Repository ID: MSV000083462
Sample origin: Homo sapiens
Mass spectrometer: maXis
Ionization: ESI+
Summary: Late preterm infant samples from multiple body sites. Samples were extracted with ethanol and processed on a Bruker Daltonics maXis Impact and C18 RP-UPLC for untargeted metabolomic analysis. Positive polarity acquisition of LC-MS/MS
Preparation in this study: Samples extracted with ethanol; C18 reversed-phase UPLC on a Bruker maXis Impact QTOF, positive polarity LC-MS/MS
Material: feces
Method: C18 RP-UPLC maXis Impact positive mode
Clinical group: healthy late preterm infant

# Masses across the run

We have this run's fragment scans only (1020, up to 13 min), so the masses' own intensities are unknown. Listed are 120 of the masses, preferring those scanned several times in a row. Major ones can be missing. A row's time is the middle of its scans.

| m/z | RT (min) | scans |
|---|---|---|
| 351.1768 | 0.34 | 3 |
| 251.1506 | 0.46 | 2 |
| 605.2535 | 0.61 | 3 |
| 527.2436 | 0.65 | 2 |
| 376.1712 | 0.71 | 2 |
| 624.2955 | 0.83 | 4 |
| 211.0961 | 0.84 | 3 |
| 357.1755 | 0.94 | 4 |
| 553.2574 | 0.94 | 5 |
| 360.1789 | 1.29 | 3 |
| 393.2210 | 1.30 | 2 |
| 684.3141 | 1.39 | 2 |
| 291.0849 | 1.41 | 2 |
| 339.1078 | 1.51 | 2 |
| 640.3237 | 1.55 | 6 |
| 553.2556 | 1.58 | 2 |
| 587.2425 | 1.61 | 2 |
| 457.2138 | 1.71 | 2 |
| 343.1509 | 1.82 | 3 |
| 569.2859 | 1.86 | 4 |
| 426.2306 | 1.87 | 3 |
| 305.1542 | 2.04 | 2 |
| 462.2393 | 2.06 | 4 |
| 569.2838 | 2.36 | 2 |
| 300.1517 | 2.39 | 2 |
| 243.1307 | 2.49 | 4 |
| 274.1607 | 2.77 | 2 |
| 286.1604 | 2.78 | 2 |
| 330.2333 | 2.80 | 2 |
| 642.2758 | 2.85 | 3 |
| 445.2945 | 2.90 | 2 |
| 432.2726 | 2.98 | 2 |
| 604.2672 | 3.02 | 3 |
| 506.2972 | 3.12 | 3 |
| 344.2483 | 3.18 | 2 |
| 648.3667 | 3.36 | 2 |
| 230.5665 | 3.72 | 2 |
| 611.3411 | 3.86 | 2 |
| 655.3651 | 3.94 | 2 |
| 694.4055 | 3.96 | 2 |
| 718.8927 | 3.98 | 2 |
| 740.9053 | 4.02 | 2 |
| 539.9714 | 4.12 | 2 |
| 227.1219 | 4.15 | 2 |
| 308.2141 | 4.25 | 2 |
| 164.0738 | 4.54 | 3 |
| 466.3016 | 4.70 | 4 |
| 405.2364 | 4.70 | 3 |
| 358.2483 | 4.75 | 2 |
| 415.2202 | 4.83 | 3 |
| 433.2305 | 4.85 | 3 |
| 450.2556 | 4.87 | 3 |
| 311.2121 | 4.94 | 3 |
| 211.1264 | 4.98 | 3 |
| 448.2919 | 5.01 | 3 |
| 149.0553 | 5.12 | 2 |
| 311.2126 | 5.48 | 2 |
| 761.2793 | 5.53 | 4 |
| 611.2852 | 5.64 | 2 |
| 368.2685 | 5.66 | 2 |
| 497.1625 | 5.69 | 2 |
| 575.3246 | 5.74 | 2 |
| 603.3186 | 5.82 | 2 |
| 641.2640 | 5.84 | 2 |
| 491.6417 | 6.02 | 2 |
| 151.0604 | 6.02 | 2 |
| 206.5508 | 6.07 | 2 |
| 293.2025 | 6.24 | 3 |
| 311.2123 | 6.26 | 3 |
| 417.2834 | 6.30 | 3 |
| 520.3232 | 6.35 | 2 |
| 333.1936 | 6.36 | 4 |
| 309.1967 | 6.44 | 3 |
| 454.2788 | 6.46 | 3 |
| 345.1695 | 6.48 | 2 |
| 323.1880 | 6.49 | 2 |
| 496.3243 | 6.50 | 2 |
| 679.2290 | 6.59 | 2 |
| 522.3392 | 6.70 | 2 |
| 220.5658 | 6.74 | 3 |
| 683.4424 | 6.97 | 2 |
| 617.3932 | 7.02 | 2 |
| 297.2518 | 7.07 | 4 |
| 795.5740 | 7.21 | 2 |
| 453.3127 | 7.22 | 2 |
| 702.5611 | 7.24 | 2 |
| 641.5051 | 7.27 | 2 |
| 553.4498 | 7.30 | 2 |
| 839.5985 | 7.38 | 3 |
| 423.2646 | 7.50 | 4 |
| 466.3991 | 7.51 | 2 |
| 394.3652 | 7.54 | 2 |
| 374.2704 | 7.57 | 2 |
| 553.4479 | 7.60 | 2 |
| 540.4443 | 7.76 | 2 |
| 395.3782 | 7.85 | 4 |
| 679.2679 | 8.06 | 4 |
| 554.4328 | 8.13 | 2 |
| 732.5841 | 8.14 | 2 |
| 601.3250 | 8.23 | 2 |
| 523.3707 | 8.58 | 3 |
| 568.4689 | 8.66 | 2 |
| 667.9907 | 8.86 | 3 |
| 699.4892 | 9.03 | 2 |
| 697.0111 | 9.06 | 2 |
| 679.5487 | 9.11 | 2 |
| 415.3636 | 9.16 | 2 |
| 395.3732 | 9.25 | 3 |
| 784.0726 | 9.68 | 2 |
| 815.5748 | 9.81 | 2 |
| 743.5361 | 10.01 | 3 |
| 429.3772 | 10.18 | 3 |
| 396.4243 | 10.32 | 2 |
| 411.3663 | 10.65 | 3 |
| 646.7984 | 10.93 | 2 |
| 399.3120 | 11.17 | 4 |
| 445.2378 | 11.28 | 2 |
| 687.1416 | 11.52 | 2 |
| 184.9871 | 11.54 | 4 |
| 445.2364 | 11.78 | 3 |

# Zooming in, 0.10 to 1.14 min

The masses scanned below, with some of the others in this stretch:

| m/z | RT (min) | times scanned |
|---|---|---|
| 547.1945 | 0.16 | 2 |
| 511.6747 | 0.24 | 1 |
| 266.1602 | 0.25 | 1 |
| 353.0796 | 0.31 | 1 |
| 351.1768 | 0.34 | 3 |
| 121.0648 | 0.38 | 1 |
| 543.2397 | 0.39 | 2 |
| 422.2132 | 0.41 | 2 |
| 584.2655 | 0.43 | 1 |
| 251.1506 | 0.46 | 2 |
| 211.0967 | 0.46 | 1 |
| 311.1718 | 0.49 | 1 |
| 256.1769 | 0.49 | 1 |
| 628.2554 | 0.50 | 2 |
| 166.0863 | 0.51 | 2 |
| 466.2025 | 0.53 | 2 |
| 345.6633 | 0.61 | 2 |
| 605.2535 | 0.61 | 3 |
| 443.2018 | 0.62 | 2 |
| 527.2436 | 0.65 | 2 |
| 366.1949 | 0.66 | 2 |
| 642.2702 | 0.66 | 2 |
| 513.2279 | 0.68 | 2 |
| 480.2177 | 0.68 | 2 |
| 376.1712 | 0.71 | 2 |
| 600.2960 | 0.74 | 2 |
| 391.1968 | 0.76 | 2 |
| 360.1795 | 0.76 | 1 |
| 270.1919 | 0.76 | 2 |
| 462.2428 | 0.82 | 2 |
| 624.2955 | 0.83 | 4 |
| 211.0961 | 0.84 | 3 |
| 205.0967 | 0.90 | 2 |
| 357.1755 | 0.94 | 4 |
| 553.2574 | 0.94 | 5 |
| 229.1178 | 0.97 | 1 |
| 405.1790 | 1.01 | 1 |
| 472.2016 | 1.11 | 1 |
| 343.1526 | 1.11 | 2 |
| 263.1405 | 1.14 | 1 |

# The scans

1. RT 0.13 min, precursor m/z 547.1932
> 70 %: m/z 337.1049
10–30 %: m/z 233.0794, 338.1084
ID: Tentative formulas, best first: C26H31N2O11+, score 0.09.

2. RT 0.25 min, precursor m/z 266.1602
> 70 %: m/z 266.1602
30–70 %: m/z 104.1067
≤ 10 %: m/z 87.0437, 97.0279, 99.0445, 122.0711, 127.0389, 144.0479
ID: [M]+ of C11H24NO6; a weak lead is C[N+](C)(C)CCOC1OC(CO)C(O)C(O)C1O or something close to it. Estimated probability 0.50. Class: Organooxygen compounds.

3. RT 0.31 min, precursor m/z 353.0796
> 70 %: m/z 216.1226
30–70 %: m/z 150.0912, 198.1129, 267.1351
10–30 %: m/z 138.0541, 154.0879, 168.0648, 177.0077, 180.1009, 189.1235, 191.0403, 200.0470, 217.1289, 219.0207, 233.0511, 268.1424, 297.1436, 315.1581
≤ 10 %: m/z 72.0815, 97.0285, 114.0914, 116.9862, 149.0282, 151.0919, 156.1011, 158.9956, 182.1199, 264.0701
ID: Ion formula probably C15H23NaO2PS2+. A better scan would help confirm this. Much of the strong signal is not assigned to this ion.

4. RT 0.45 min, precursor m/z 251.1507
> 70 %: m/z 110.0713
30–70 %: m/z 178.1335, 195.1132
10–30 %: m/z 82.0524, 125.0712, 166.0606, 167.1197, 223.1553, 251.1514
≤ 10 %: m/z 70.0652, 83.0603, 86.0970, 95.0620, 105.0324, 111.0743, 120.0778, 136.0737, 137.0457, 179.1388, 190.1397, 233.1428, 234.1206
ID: Composition C12H19N4O2+; not identified further. Estimated probability 0.97. Class: Carboxylic acids and derivatives.

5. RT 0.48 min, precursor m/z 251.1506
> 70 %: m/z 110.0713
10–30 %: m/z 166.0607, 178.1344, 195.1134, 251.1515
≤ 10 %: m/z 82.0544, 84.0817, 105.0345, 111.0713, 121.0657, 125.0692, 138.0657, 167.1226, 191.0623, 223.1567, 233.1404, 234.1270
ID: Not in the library, but it fragments like Histidinyl-Isoleucine (CCC(C)C(NC(=O)C(N)Cc1c[nH]cn1)C(=O)O) offset by -18.0106 = -H2O. That gives C12H19N4O2+. The link is tentative.

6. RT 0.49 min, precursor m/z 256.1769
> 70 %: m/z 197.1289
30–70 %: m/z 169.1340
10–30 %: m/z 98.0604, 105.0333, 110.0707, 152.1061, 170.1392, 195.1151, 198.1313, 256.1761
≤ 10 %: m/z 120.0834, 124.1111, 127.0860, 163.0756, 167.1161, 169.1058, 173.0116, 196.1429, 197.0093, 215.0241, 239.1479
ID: Likely formula C11H21N5O2 ([M+H]+, ion C11H22N5O2+). Estimated probability 0.95.
Structure candidates for C11H21N5O2 [M+H]+, most likely first:
- CC(C)C1NC(=O)C(CCCNC(=N)N)NC1=O (in silico) 0.17
- other 0.83

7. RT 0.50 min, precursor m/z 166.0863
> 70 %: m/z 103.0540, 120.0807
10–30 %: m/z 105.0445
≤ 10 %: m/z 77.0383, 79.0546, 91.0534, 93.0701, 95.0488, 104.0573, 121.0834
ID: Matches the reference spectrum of Phenylalanine. Formula C9H11NO2, ion [M+H]+, structure NC(Cc1ccccc1)C(=O)O.

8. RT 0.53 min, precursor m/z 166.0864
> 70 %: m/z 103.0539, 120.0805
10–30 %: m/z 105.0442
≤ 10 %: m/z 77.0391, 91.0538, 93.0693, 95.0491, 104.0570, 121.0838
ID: [M+H]+, C9H11NO2, NC(Cc1ccccc1)C(=O)O, Phenylalanine [level 2]

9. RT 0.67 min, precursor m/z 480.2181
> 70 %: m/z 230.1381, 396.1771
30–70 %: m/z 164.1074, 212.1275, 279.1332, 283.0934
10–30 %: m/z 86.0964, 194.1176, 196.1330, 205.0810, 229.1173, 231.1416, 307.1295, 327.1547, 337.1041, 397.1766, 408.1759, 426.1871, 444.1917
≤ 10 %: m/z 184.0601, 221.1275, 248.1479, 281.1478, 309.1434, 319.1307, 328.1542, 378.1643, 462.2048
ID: Likely formula C19H33N3O11 ([M+H]+, ion C19H34N3O11+). Estimated probability 0.91.

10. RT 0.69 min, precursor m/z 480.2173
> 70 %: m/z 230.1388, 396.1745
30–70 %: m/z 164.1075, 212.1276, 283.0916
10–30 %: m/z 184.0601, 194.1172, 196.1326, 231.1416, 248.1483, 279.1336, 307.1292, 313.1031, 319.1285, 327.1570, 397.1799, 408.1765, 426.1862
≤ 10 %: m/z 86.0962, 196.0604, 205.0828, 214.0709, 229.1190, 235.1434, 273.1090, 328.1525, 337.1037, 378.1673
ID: Likely formula C19H33N3O11 ([M+H]+, ion C19H34N3O11+). Estimated probability 0.91.

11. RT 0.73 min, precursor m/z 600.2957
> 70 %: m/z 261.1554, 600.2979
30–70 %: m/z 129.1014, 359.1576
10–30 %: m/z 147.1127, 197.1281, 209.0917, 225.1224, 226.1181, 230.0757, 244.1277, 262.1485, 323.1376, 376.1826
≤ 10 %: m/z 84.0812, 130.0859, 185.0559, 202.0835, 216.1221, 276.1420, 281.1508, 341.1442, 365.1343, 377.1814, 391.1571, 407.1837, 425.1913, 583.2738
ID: Likely formula C25H41N7O10 ([M+H]+, ion C25H42N7O10+). Estimated probability 0.96.
Structure candidates for C25H41N7O10 [M+H]+, most likely first:
- CCC(C)C(NC(=O)C1CCC(=O)N1)C(=O)NC(CC(=O)O)C(=O)NC(CC(N)=O)C(=O)NC(CCCCN)C(=O)O (in silico) 0.15
- other 0.85

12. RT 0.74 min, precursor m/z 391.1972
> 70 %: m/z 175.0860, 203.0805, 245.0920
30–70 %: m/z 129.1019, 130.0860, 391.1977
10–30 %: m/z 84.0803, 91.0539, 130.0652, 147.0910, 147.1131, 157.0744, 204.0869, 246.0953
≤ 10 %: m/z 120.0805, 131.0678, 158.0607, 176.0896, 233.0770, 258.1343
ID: Likely formula C19H26N4O5 ([M+H]+, ion C19H27N4O5+). Estimated probability 0.97.
Structure candidates for C19H26N4O5 [M+H]+, most likely first:
- NCCCCC(NC(=O)CC1NC(=O)C(Cc2ccccc2)NC1=O)C(=O)O (in silico) 0.19
- other 0.81

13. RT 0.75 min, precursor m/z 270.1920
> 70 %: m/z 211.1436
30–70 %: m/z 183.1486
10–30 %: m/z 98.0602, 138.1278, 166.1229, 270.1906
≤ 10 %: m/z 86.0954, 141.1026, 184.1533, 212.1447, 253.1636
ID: Likely formula C12H23N5O2 ([M+H]+, ion C12H24N5O2+). Estimated probability 0.98. Class: Carboxylic acids and derivatives.
Structure candidates for C12H23N5O2 [M+H]+, most likely first:
- cyclo(L-Leu-Arg), CC(C)CC1NC(=O)C(CCCNC(=N)N)NC1=O 0.44
- CCC(C)C1NC(=O)C(CCCNC(=N)N)NC1=O (in silico) 0.07
- other 0.49

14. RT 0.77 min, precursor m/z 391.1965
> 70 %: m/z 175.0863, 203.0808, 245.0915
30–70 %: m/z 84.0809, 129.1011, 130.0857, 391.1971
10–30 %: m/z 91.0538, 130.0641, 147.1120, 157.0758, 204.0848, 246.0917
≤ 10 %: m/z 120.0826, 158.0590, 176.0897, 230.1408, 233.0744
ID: Likely formula C19H26N4O5 ([M+H]+, ion C19H27N4O5+). Estimated probability 0.97.
Structure candidates for C19H26N4O5 [M+H]+, most likely first:
- NCCCCC(NC(=O)CC1NC(=O)C(Cc2ccccc2)NC1=O)C(=O)O (in silico) 0.19
- other 0.81

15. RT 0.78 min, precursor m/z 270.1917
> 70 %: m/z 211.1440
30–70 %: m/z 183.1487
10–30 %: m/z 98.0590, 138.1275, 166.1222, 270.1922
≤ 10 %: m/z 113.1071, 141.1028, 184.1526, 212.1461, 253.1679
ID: Likely formula C12H23N5O2 ([M+H]+, ion C12H24N5O2+). Estimated probability 0.97. Class: Carboxylic acids and derivatives.
Structure candidates for C12H23N5O2 [M+H]+, most likely first:
- cyclo(L-Leu-Arg), CC(C)CC1NC(=O)C(CCCNC(=N)N)NC1=O 0.44
- CCC(C)C1NC(=O)C(CCCNC(=N)N)NC1=O (in silico) 0.07
- other 0.49

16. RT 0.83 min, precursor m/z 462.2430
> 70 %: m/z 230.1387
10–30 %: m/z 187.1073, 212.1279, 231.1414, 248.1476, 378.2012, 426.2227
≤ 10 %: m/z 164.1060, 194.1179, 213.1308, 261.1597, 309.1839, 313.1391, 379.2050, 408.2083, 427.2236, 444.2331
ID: Likely formula C20H35N3O9 ([M+H]+, ion C20H36N3O9+). Estimated probability 0.96.
Structure candidates for C20H35N3O9 [M+H]+, most likely first:
- CCC(C)C(NCC(=O)C(O)C(O)C(O)CO)C(=O)N1CCCC1C(=O)NC(C)C(=O)O (in silico) 0.09
- CC(C)CC(NCC(=O)C(O)C(O)C(O)CO)C(=O)N1CCCC1C(=O)NC(C)C(=O)O (in silico) 0.09
- other 0.82

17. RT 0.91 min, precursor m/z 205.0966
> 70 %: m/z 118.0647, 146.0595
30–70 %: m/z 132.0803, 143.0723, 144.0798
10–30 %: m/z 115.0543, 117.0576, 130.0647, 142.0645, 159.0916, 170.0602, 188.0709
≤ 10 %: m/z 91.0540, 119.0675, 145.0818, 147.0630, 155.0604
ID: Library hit: Tryptophan; C11H12N2O2; [M+H]+; NC(Cc1c[nH]c2ccccc12)C(=O)O.

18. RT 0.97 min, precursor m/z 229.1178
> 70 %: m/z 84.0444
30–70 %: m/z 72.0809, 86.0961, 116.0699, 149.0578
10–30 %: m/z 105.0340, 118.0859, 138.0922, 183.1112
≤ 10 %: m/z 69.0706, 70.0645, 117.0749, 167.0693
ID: Likely formula C10H16N2O4 ([M+H]+, ion C10H17N2O4+). Estimated probability 0.86.
Structure candidates for C10H16N2O4 [M+H]+, most likely first:
- Pyroglutamylvaline, CC(C)C(NC(=O)C1CCC(=O)N1)C(=O)O 0.23
- Hydroxyprolyl-Proline, O=C(O)C1CCCN1C(=O)C1CC(O)CN1 0.03
- CC(C)C(N)C(=O)N1C(=O)CCC1C(=O)O 0.03
- other 0.71

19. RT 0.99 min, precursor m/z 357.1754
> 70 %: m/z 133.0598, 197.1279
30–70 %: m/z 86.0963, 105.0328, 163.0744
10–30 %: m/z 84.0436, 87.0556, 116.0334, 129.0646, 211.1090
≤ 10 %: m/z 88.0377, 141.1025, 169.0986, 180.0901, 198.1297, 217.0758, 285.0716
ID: Likely formula C15H24N4O6 ([M+H]+, ion C15H25N4O6+). Estimated probability 0.99.
Structure candidates for C15H24N4O6 [M+H]+, most likely first:
- CCC(C)C(NC(=O)C1CCC(=O)N1)C(=O)NC(CC(N)=O)C(=O)O (in silico) 0.16
- CC(C)CC(NC(=O)C1CCC(=O)N1)C(=O)NC(CC(N)=O)C(=O)O (in silico) 0.04
- other 0.80

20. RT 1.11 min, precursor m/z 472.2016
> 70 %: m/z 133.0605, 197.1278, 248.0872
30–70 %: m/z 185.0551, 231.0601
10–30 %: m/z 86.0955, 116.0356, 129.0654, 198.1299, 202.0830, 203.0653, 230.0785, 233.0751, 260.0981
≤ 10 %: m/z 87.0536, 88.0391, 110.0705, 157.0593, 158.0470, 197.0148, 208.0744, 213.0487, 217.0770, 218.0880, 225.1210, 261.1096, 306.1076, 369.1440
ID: Likely formula C19H29N5O9 ([M+H]+, ion C19H30N5O9+). Estimated probability 0.94.

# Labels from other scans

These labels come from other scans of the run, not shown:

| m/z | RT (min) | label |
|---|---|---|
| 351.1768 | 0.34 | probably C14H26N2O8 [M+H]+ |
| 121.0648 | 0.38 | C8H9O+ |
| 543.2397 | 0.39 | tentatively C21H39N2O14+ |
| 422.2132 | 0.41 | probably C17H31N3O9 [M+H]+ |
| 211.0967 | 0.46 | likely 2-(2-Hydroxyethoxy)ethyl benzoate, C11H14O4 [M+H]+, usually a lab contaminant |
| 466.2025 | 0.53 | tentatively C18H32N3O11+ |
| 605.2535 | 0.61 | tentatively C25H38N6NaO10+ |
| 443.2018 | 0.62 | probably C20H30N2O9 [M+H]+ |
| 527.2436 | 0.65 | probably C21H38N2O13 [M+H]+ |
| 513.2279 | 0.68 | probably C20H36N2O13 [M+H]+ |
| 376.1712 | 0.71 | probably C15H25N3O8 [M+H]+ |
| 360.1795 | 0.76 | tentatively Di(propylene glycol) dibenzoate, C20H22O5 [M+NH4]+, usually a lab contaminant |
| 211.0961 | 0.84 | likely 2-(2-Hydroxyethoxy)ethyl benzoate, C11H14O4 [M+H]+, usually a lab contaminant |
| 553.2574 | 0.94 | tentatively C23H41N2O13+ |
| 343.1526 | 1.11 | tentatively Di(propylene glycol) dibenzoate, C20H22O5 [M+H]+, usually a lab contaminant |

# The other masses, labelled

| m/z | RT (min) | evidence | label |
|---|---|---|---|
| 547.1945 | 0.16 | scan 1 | no label |
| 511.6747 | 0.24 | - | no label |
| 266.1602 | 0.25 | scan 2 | tentatively C[N+](C)(C)CCOC1OC(CO)C(O)C(O)C1O or an isomer, C11H24NO6 [M]+ |
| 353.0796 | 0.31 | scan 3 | tentatively C15H23NaO2PS2+ (the spectrum may be mixed) |
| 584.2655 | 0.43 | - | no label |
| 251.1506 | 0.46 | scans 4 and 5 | C12H19N4O2+ |
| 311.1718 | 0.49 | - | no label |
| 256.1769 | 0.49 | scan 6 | probably C11H21N5O2 [M+H]+ |
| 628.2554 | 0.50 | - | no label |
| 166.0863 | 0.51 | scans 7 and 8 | putatively Phenylalanine, C9H11NO2 [M+H]+ |
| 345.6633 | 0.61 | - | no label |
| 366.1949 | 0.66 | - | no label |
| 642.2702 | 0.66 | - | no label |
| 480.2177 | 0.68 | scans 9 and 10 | probably C19H33N3O11 [M+H]+ |
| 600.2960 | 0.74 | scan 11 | probably C25H41N7O10 [M+H]+ |
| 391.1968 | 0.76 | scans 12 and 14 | probably C19H26N4O5 [M+H]+ |
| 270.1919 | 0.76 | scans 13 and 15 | probably C12H23N5O2 [M+H]+ |
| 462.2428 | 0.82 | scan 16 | probably C20H35N3O9 [M+H]+ |
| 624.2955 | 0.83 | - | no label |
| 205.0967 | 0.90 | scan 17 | putatively Tryptophan, C11H12N2O2 [M+H]+ |
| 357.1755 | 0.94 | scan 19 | probably C15H24N4O6 [M+H]+ |
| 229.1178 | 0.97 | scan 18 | probably C10H16N2O4 [M+H]+ |
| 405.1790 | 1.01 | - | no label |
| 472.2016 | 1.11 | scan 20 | probably C19H29N5O9 [M+H]+ |
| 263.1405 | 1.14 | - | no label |